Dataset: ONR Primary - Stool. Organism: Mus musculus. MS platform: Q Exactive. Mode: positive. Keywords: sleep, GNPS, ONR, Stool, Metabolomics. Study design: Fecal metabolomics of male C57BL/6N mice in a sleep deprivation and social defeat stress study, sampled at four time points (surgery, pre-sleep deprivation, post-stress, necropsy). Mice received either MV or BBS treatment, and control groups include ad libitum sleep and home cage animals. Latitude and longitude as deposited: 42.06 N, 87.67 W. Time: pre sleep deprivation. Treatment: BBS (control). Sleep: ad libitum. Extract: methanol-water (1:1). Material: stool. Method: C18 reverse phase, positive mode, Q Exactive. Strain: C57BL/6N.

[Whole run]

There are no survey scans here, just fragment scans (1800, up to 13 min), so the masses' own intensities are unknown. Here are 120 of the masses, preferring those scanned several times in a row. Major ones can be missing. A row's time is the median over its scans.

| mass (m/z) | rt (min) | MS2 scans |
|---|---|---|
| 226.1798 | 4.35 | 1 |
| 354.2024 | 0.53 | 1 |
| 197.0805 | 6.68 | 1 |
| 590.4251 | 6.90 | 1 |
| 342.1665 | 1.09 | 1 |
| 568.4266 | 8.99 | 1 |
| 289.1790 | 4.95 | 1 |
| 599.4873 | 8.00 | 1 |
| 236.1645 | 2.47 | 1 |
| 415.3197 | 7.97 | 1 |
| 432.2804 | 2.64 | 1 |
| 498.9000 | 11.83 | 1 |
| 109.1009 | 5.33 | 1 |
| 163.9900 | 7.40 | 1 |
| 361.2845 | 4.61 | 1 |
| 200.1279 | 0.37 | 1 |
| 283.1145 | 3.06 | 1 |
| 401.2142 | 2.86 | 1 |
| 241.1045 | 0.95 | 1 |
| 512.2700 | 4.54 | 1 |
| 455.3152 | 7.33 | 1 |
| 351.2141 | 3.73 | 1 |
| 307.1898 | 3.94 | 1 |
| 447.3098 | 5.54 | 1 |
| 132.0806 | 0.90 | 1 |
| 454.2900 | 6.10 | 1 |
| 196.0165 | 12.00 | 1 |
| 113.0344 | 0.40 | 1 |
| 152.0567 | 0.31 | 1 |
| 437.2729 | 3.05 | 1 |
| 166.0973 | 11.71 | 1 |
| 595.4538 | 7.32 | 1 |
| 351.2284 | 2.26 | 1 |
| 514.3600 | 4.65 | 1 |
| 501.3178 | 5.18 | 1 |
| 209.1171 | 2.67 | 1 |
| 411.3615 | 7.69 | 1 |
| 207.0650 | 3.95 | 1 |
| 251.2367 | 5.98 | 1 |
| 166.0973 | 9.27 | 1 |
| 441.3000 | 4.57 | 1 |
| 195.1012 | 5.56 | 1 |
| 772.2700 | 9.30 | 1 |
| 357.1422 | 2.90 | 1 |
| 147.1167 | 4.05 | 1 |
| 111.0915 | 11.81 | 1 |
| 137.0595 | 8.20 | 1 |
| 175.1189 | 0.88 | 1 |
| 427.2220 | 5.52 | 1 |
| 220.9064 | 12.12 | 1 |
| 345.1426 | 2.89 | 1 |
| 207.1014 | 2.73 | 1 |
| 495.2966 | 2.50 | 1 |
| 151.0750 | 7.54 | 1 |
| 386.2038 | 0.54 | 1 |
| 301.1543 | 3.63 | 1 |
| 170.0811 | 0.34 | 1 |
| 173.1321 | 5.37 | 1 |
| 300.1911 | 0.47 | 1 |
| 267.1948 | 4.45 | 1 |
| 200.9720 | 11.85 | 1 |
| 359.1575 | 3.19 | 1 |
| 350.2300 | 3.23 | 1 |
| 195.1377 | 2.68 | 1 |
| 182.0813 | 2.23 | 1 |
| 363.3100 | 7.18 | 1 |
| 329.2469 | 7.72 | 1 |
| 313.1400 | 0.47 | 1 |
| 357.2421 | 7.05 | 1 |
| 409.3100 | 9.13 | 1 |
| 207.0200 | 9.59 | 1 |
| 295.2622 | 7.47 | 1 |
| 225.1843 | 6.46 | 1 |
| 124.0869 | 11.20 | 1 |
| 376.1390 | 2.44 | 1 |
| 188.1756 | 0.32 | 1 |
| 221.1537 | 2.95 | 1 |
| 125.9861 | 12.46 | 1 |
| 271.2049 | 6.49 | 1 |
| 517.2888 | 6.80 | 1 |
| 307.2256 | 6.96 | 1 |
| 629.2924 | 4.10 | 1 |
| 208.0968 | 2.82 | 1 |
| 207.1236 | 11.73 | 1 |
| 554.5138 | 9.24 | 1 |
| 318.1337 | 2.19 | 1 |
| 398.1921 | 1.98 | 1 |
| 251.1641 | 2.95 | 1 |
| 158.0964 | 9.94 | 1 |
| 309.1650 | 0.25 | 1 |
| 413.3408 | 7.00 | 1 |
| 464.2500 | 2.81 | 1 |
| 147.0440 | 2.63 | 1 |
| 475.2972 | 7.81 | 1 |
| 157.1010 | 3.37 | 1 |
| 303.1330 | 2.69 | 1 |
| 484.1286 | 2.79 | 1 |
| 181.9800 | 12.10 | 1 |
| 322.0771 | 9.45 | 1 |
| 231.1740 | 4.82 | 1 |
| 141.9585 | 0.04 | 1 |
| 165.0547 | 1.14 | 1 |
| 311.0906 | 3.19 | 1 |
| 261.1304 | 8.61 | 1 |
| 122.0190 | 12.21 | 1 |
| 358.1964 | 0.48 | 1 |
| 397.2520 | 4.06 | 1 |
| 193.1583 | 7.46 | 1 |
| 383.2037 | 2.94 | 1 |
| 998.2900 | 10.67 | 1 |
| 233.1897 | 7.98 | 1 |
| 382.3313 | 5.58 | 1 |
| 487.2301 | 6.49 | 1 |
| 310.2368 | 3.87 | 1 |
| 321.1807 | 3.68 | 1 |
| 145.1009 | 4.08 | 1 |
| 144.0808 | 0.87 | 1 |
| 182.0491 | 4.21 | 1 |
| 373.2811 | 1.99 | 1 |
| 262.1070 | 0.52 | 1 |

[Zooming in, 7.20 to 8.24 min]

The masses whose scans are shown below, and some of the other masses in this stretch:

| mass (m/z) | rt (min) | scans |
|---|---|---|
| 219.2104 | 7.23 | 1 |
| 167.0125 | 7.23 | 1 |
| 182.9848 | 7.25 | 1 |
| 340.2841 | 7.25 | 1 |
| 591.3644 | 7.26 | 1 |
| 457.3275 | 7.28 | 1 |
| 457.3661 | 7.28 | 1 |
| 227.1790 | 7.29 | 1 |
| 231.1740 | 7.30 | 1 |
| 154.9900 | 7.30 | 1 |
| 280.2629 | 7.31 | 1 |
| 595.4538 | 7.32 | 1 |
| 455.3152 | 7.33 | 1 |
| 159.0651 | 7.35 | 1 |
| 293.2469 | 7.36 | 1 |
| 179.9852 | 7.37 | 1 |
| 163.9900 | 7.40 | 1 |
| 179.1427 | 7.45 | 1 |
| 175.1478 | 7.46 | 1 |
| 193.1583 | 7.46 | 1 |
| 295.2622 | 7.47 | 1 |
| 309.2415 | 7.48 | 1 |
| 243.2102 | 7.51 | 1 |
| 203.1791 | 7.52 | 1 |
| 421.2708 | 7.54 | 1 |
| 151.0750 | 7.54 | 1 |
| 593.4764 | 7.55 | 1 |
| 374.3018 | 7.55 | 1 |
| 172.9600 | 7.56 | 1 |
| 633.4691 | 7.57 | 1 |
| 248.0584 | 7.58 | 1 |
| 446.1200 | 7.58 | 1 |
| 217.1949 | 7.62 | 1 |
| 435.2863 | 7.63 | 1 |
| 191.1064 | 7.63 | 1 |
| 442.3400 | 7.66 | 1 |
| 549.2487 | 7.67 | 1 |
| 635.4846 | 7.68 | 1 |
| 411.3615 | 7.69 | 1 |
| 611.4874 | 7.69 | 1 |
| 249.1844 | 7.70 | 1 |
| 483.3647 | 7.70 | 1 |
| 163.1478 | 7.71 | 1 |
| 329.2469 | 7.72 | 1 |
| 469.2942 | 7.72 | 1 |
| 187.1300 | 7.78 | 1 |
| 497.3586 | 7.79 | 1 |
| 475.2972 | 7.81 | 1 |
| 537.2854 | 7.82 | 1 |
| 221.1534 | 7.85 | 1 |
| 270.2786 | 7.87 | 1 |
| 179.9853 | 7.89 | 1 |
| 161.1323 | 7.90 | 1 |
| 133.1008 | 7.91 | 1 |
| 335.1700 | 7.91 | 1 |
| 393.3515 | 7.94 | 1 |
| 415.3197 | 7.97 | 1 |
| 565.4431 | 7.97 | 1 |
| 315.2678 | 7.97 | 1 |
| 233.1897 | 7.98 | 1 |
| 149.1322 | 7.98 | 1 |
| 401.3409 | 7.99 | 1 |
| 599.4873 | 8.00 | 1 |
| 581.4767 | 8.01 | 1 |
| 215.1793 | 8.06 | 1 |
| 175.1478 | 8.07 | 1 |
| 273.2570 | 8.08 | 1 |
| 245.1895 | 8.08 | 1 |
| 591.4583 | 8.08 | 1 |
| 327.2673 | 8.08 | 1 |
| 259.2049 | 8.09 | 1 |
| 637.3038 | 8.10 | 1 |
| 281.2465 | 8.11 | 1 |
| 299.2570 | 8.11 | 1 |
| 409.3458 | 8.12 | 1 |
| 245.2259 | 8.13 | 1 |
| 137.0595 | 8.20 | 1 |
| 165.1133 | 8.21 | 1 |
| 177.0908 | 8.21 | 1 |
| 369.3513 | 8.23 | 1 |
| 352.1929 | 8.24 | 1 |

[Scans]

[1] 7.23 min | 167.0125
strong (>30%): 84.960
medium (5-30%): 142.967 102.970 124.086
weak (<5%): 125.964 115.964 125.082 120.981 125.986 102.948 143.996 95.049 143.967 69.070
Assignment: Reads as inorganic or metal-containing ion. Estimated probability 0.80.

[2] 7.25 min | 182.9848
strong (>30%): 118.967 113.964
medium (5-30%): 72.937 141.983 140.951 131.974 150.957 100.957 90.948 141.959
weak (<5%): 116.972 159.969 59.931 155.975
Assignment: Reads as inorganic or metal-containing ion. Estimated probability 0.80.

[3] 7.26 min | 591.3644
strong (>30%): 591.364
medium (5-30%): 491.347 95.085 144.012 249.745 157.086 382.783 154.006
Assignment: Tentative composition C35H52NaO6+. This scan alone may not settle the call.

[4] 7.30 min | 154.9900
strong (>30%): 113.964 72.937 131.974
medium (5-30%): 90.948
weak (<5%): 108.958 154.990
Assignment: Reads as inorganic or metal-containing ion. Estimated probability 0.80.

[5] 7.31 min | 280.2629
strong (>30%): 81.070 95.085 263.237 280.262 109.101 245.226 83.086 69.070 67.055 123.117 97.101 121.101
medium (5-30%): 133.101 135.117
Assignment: A weak lead: FA 18:2 amide, C18H33NO, [M+H]+. Estimated probability 0.55.
Fragment ions:
  280.262 precursor
  263.237 C18H31O+ loss of NH3
  245.226 C18H29+ loss of H2O + NH3
  135.117 C10H15+
  133.101 C10H13+
  123.117 C9H15+
  121.101 C9H13+
  109.101 C8H13+
  97.101 C7H13+
  95.085 C7H11+
  83.086 C6H11+
  81.070 C6H9+
  69.070 C5H9+
  67.055 C5H7+

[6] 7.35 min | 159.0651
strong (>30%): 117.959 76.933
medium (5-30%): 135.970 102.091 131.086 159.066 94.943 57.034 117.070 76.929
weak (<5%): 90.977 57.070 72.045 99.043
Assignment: Reads as inorganic or metal-containing ion. Estimated probability 0.80.

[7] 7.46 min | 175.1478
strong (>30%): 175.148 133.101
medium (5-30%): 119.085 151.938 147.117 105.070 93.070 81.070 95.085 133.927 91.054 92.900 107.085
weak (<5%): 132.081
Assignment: Composition C13H19+; not identified further. Estimated probability 1.00.
Fragment ions:
  175.148 precursor
  147.117 C11H15+ loss of C2H4
  133.101 C10H13+ loss of C3H6
  119.085 C9H11+ loss of C4H8
  107.085 C8H11+ loss of C5H8
  105.070 C8H9+ loss of C5H10
  95.085 C7H11+ loss of C6H8
  93.070 C7H9+ loss of C6H10
  91.054 C7H7+ loss of C6H12
  81.070 C6H9+ loss of C7H10

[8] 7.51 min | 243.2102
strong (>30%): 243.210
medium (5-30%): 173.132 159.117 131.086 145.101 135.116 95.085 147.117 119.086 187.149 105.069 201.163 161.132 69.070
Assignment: Composition C18H27+; not identified further. Estimated probability 1.00.
Ranked candidates for C18H28O [M+H-H2O]+:
  0.04 CCC=CCC=CCC=CC=CC(O)CC=CCC (in silico)
  0.03 CCC=CCC=CC=CC(O)CC=CCC=CCC (in silico)
  0.03 CCC=CCC=CCC=CCC=CC=CC(O)CC (in silico)
  0.90 other
Fragment ions:
  243.210 precursor
  201.163 C15H21+ loss of C3H6
  187.149 C14H19+ loss of C4H8
  173.132 C13H17+ loss of C5H10
  161.132 C12H17+ loss of C6H10
  159.117 C12H15+ loss of C6H12
  147.117 C11H15+ loss of C7H12
  145.101 C11H13+ loss of C7H14
  135.116 C10H15+
  131.086 C10H11+
  119.086 C9H11+
  105.069 C8H9+
  95.085 C7H11+
  69.070 C5H9+

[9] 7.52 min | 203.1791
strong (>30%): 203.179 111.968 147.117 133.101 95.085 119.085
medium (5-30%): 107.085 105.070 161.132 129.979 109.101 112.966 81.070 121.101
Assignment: Composition C15H23+; not identified further. Estimated probability 1.00.
Fragment ions:
  203.179 precursor
  161.132 C12H17+ loss of C3H6
  147.117 C11H15+ loss of C4H8
  133.101 C10H13+ loss of C5H10
  121.101 C9H13+ loss of C6H10
  119.085 C9H11+ loss of C6H12
  109.101 C8H13+ loss of C7H10
  107.085 C8H11+ loss of C7H12
  105.070 C8H9+ loss of C7H14
  95.085 C7H11+
  81.070 C6H9+

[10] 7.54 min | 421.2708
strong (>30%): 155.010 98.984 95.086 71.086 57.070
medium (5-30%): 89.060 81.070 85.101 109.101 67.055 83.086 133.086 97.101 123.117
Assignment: Tentative composition C21H42O6P+. Estimated probability 0.74.
Ranked candidates for C21H41O6P [M+H]+:
  0.41 CPA(18:0/0:0), CCCCCCCCCCCCCCCCCC(=O)OCC1COP(=O)(O)O1
  0.59 other
Fragment ions:
  155.010 C3H8O5P+
  123.117 C9H15+
  109.101 C8H13+
  98.984 H4O4P+
  97.101 C7H13+
  95.086 C7H11+
  85.101 C6H13+
  83.086 C6H11+
  81.070 C6H9+
  71.086 C5H11+
  67.055 C5H7+
  57.070 C4H9+

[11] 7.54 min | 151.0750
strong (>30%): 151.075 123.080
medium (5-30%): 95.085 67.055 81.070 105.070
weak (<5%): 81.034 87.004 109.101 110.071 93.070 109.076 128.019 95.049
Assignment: Composition C9H11O2+; not identified further. Estimated probability 1.00.
Ranked candidates for C9H10O2 [M+H]+:
  0.12 2-Ethyl-4-(2-furanyl)-2-propenal, CCC(C=O)=Cc1ccco1
  0.06 2-methyl-3-(3-methylfuran-2-yl)prop-2-enal, CC(C=O)=Cc1occc1C
  0.82 other
Fragment ions:
  151.075 precursor
  123.080 C8H11O+ loss of CO
  105.070 C8H9+ loss of CH2O2
  95.085 C7H11+ loss of C2O2
  95.049 C6H7O+ loss of C3H4O
  93.070 C7H9+ loss of C2H2O2
  81.070 C6H9+ loss of C3H2O2
  81.034 C5H5O+ loss of C4H6O
  67.055 C5H7+ loss of C4H4O2

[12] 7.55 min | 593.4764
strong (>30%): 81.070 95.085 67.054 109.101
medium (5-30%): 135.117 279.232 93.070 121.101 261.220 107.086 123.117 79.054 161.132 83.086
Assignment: Composition C36H65O6+; not identified further. Estimated probability 0.99.
Fragment ions:
  279.232 C18H31O2+
  261.220 C18H29O+
  161.132 C12H17+
  135.117 C10H15+
  123.117 C9H15+
  121.101 C9H13+
  109.101 C8H13+
  107.086 C8H11+
  95.085 C7H11+
  93.070 C7H9+
  83.086 C6H11+
  81.070 C6H9+
  79.054 C6H7+
  67.054 C5H7+

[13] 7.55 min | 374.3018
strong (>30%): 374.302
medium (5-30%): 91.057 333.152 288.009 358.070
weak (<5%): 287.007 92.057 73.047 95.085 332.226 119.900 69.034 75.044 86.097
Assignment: Composition C22H41NNaO2+; not identified further. Another ion of the same compound would help confirm this.

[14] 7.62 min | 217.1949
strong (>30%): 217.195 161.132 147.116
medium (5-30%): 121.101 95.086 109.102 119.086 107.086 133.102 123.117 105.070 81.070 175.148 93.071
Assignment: Composition C16H25+; not identified further. Estimated probability 1.00.
Fragment ions:
  217.195 precursor
  175.148 C13H19+ loss of C3H6
  161.132 C12H17+ loss of C4H8
  147.116 C11H15+ loss of C5H10
  133.102 C10H13+ loss of C6H12
  123.117 C9H15+ loss of C7H10
  121.101 C9H13+ loss of C7H12
  119.086 C9H11+ loss of C7H14
  109.102 C8H13+
  107.086 C8H11+
  105.070 C8H9+
  95.086 C7H11+
  93.071 C7H9+
  81.070 C6H9+

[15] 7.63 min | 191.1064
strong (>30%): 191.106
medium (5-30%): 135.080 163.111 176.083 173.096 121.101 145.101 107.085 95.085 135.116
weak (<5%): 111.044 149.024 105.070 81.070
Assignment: Composition C12H15O2+; not identified further. Estimated probability 1.00.
Fragment ions:
  191.106 precursor
  176.083 C11H12O2+•
  173.096 C12H13O+ loss of H2O
  163.111 C11H15O+ loss of CO
  145.101 C11H13+ loss of CH2O2
  135.116 C10H15+ loss of C2O2
  135.080 C9H11O+ loss of C3H4O
  121.101 C9H13+ loss of C3H2O2
  111.044 C6H7O2+ loss of C6H8
  107.085 C8H11+ loss of C4H4O2
  105.070 C8H9+ loss of C4H6O2
  95.085 C7H11+ loss of C5H4O2
  81.070 C6H9+

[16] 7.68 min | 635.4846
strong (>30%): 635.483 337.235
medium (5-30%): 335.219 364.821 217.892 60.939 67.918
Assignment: Tentative composition C36H68NaO7+. Estimated probability 0.71.
Fragment ions:
  635.483 precursor
  337.235 C18H34NaO4+
  335.219 C18H32NaO4+

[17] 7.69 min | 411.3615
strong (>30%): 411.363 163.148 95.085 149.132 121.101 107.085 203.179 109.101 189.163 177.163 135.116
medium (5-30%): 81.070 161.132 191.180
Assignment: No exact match. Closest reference: Katonic acid methyl ester, COC(=O)C1(C)CCC2(C)CCC3(C)C(=CCC4C5(C)CCC(O)C(C)(C)C5CCC43C)C2C1 ([M+H-H2O]+ 453.3727), shifted by -42.0106 (-C2H2O). (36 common, 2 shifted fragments) Ion formula C29H47O+. The link is tentative.
Fragment ions:
  411.363 precursor
  203.179 C15H23+
  191.180 C14H23+
  189.163 C14H21+
  177.163 C13H21+
  163.148 C12H19+
  161.132 C12H17+
  149.132 C11H17+
  135.116 C10H15+
  121.101 C9H13+
  109.101 C8H13+
  107.085 C8H11+
  95.085 C7H11+
  81.070 C6H9+

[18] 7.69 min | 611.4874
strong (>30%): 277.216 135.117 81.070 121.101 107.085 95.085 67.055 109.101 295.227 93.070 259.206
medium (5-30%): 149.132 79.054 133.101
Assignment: Tentative composition C36H67O7+. Estimated probability 0.77.
Ranked candidates for C36H68O8 [M+H-H2O]+:
  0.07 CCCCCC=CCC(O)C(O)CCCCCCCC(=O)OC(CCCCCCCC(=O)O)C(O)CCCCCCCCO (in silico)
  0.06 CCCCCC=CCC(O)C(O)CCCCCCCC(=O)OC(CCCCCCCC(=O)O)C(O)CC(O)CCCCCC (in silico)
  0.87 other
Fragment ions:
  295.227 C18H31O3+
  277.216 C18H29O2+
  259.206 C18H27O+
  149.132 C11H17+
  135.117 C10H15+
  133.101 C10H13+
  121.101 C9H13+
  109.101 C8H13+
  107.085 C8H11+
  95.085 C7H11+
  93.070 C7H9+
  81.070 C6H9+
  79.054 C6H7+
  67.055 C5H7+

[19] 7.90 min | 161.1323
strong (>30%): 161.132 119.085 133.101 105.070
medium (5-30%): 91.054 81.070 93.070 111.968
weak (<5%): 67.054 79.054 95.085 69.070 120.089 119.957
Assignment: Composition C12H17+; not identified further. Estimated probability 0.99.
Fragment ions:
  161.132 precursor
  133.101 C10H13+ loss of C2H4
  119.085 C9H11+ loss of C3H6
  105.070 C8H9+ loss of C4H8
  93.070 C7H9+ loss of C5H8
  91.054 C7H7+ loss of C5H10
  81.070 C6H9+ loss of C6H8
  79.054 C6H7+ loss of C6H10
  67.054 C5H7+ loss of C7H10

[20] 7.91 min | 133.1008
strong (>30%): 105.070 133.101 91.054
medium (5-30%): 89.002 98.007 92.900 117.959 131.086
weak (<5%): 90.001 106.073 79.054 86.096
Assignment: Composition C10H13+; not identified further. Estimated probability 1.00.
Fragment ions:
  133.101 precursor
  105.070 C8H9+ loss of C2H4
  91.054 C7H7+ loss of C3H6

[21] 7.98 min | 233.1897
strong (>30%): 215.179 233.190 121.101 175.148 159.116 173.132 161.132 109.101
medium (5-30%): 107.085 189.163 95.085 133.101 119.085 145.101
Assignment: Composition C16H25O+; not identified further. Estimated probability 1.00.
Fragment ions:
  233.190 precursor
  215.179 C16H23+ loss of H2O
  189.163 C14H21+ loss of C2H4O
  175.148 C13H19+ loss of C3H6O
  173.132 C13H17+ loss of C3H8O
  161.132 C12H17+ loss of C4H8O
  159.116 C12H15+ loss of C4H10O
  145.101 C11H13+ loss of C5H12O
  133.101 C10H13+
  121.101 C9H13+
  119.085 C9H11+
  109.101 C8H13+
  107.085 C8H11+
  95.085 C7H11+

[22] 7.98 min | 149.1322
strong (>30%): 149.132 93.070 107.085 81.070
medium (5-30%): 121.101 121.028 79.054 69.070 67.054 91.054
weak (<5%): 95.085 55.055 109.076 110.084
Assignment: Composition C11H17+; not identified further. Estimated probability 1.00.
Fragment ions:
  149.132 precursor
  121.101 C9H13+ loss of C2H4
  107.085 C8H11+ loss of C3H6
  95.085 C7H11+ loss of C4H6
  93.070 C7H9+ loss of C4H8
  91.054 C7H7+ loss of C4H10
  81.070 C6H9+ loss of C5H8
  79.054 C6H7+ loss of C5H10
  69.070 C5H9+ loss of C6H8
  67.054 C5H7+ loss of C6H10
  55.055 C4H7+ loss of C7H10

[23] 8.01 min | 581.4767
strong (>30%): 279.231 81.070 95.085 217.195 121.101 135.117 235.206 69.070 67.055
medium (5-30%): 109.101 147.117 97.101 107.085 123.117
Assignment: Composition C35H65O6+; not identified further. Another ion of the same compound would help confirm this. Estimated probability 0.95.
Fragment ions:
  279.231 C18H31O2+
  235.206 C16H27O+
  217.195 C16H25+
  147.117 C11H15+
  135.117 C10H15+
  123.117 C9H15+
  121.101 C9H13+
  109.101 C8H13+
  107.085 C8H11+
  97.101 C7H13+
  95.085 C7H11+
  81.070 C6H9+
  69.070 C5H9+
  67.055 C5H7+

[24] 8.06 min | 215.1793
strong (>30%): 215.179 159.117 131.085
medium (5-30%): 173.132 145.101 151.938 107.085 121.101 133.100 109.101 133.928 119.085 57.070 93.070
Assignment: Composition C16H23+; not identified further. Estimated probability 1.00.
Fragment ions:
  215.179 precursor
  173.132 C13H17+ loss of C3H6
  159.117 C12H15+ loss of C4H8
  145.101 C11H13+ loss of C5H10
  133.100 C10H13+ loss of C6H10
  131.085 C10H11+ loss of C6H12
  121.101 C9H13+ loss of C7H10
  119.085 C9H11+ loss of C7H12
  109.101 C8H13+
  107.085 C8H11+
  93.070 C7H9+
  57.070 C4H9+

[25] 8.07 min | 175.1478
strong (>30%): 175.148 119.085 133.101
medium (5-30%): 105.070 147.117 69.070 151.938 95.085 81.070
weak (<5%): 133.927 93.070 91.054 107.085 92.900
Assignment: Composition C13H19+; not identified further. Estimated probability 1.00.
Ranked candidates for C13H20O [M+H-H2O]+:
  0.12 2,5,5-trimethyl-1,3,6,7-tetrahydronaphthalen-2-ol, CC1(O)CC=C2C(=CCCC2(C)C)C1
  0.03 CC1=CC2=CC(O)CC(C)(C)C2CC1 (in silico)
  0.85 other
Fragment ions:
  175.148 precursor
  147.117 C11H15+ loss of C2H4
  133.101 C10H13+ loss of C3H6
  119.085 C9H11+ loss of C4H8
  107.085 C8H11+ loss of C5H8
  105.070 C8H9+ loss of C5H10
  95.085 C7H11+ loss of C6H8
  93.070 C7H9+ loss of C6H10
  91.054 C7H7+ loss of C6H12
  81.070 C6H9+ loss of C7H10
  69.070 C5H9+

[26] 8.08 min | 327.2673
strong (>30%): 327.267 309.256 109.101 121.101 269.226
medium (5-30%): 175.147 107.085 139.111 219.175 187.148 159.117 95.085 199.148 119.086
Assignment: Composition C23H35O+; not identified further. Estimated probability 0.99.
Fragment ions:
  327.267 precursor
  309.256 C23H33+ loss of H2O
  269.226 C20H29+ loss of C3H6O
  219.175 C15H23O+
  199.148 C15H19+
  187.148 C14H19+
  175.147 C13H19+
  159.117 C12H15+
  139.111 C9H15O+
  121.101 C9H13+
  119.086 C9H11+
  109.101 C8H13+
  107.085 C8H11+
  95.085 C7H11+

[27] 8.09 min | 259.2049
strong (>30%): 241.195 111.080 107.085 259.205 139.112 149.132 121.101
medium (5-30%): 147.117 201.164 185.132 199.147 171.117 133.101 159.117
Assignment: Composition C18H27O+; not identified further. Estimated probability 1.00.
Fragment ions:
  259.205 precursor
  241.195 C18H25+ loss of H2O
  201.164 C15H21+ loss of C3H6O
  199.147 C15H19+ loss of C3H8O
  185.132 C14H17+ loss of C4H10O
  171.117 C13H15+ loss of C5H12O
  159.117 C12H15+
  149.132 C11H17+
  147.117 C11H15+
  139.112 C9H15O+
  133.101 C10H13+
  121.101 C9H13+
  111.080 C7H11O+
  107.085 C8H11+

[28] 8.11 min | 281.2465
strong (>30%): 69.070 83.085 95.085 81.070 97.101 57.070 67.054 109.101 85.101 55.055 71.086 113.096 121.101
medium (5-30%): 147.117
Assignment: Composition C18H33O2+; not identified further. Estimated probability 1.00. Class: Fatty Acyls.
Fragment ions:
  147.117 C11H15+
  121.101 C9H13+
  113.096 C7H13O+
  109.101 C8H13+
  97.101 C7H13+
  95.085 C7H11+
  85.101 C6H13+
  83.085 C6H11+
  81.070 C6H9+
  71.086 C5H11+
  69.070 C5H9+
  67.054 C5H7+
  57.070 C4H9+
  55.055 C4H7+

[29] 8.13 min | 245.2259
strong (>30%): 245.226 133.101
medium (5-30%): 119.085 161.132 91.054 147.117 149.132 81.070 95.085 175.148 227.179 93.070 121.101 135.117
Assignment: Composition C18H29+; not identified further. Estimated probability 1.00.
Fragment ions:
  245.226 precursor
  175.148 C13H19+ loss of C5H10
  161.132 C12H17+ loss of C6H12
  149.132 C11H17+ loss of C7H12
  147.117 C11H15+ loss of C7H14
  135.117 C10H15+
  133.101 C10H13+
  121.101 C9H13+
  119.085 C9H11+
  95.085 C7H11+
  93.070 C7H9+
  91.054 C7H7+
  81.070 C6H9+

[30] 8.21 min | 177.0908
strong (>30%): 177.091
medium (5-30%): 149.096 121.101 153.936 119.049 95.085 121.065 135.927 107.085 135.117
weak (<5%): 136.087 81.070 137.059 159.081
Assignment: Composition C11H13O2+; not identified further. Estimated probability 1.00.
Fragment ions:
  177.091 precursor
  159.081 C11H11O+ loss of H2O
  149.096 C10H13O+ loss of CO
  137.059 C8H9O2+ loss of C3H4
  121.101 C9H13+ loss of C2O2
  121.065 C8H9O+ loss of C3H4O
  119.049 C8H7O+ loss of C3H6O
  107.085 C8H11+ loss of C3H2O2
  95.085 C7H11+ loss of C4H2O2
  81.070 C6H9+ loss of C5H4O2

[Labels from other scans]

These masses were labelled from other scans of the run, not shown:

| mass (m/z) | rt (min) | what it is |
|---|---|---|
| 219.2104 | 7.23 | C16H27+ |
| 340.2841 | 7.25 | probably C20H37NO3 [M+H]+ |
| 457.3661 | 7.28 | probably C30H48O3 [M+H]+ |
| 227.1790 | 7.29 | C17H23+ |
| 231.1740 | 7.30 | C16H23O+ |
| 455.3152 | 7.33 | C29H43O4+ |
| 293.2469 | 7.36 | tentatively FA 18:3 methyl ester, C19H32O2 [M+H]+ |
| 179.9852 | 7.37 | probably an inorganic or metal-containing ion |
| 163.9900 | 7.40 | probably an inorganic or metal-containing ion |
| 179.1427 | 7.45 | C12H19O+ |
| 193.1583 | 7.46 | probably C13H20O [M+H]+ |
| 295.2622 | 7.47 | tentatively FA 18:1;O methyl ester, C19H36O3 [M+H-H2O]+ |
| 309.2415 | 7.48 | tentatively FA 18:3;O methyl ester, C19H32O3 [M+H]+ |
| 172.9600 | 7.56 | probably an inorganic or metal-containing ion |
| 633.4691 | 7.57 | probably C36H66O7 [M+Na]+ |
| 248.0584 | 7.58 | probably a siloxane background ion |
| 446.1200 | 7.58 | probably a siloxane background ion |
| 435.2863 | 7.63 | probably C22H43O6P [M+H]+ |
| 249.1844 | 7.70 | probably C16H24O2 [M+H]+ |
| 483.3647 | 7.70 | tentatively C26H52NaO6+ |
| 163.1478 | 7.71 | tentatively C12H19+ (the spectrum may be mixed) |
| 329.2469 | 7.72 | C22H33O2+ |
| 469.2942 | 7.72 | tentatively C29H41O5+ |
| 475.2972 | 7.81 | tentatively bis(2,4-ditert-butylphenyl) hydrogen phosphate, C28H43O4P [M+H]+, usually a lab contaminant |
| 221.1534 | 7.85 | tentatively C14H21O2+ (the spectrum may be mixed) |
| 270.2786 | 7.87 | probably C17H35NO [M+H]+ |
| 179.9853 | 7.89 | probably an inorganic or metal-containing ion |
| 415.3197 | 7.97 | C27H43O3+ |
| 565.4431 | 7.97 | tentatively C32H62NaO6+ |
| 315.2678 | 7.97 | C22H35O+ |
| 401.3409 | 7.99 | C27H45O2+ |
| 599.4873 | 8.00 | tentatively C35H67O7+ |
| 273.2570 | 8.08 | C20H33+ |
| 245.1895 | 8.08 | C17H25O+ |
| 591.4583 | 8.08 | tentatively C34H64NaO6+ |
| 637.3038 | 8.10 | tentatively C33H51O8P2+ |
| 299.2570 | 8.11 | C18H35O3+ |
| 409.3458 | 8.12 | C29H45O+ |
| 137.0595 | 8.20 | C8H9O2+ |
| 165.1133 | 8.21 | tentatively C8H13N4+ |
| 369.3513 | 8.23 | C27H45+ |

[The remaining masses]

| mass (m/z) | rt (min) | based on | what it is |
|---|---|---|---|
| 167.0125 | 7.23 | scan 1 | probably an inorganic or metal-containing ion |
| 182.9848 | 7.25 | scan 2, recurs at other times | probably an inorganic or metal-containing ion (perhaps background, or a peak's tail) |
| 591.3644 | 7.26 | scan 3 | tentatively C35H52NaO6+ |
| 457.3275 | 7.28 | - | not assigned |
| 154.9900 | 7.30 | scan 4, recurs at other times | probably an inorganic or metal-containing ion (perhaps background, or a peak's tail) |
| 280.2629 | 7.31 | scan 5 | tentatively FA 18:2 amide, C18H33NO [M+H]+ |
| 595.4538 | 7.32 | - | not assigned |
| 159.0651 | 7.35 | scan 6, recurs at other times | probably an inorganic or metal-containing ion (perhaps background, or a peak's tail) |
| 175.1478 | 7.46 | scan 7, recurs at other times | C13H19+ (perhaps background, or a peak's tail) |
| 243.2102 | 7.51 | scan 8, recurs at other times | C18H27+ (perhaps background, or a peak's tail) |
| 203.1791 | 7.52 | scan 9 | C15H23+ |
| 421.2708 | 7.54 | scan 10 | tentatively C21H42O6P+ |
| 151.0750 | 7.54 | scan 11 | C9H11O2+ |
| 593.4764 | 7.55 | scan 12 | C36H65O6+ |
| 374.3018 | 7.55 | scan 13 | probably C22H41NNaO2+ |
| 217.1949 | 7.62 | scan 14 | C16H25+ |
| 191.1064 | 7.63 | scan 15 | C12H15O2+ |
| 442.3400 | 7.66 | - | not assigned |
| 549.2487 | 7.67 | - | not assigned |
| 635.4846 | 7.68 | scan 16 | tentatively C36H68NaO7+ |
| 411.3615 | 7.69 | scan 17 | C29H47O+ |
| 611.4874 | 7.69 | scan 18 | tentatively C36H67O7+ |
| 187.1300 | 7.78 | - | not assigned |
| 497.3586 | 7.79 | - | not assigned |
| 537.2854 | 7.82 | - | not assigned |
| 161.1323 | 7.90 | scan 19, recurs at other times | C12H17+ (perhaps background, or a peak's tail) |
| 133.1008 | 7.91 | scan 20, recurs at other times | C10H13+ (perhaps background, or a peak's tail) |
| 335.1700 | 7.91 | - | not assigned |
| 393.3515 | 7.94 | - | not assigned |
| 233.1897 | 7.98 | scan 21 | C16H25O+ |
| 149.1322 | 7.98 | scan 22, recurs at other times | C11H17+ (perhaps background, or a peak's tail) |
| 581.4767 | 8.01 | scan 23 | probably C35H65O6+ |
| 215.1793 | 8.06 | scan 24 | C16H23+ |
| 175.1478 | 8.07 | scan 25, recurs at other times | C13H19+ (perhaps background, or a peak's tail) |
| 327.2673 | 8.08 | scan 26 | C23H35O+ |
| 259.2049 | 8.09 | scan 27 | C18H27O+ |
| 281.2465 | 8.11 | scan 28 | C18H33O2+ |
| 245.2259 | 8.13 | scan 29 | C18H29+ |
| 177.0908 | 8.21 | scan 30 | C11H13O2+ |
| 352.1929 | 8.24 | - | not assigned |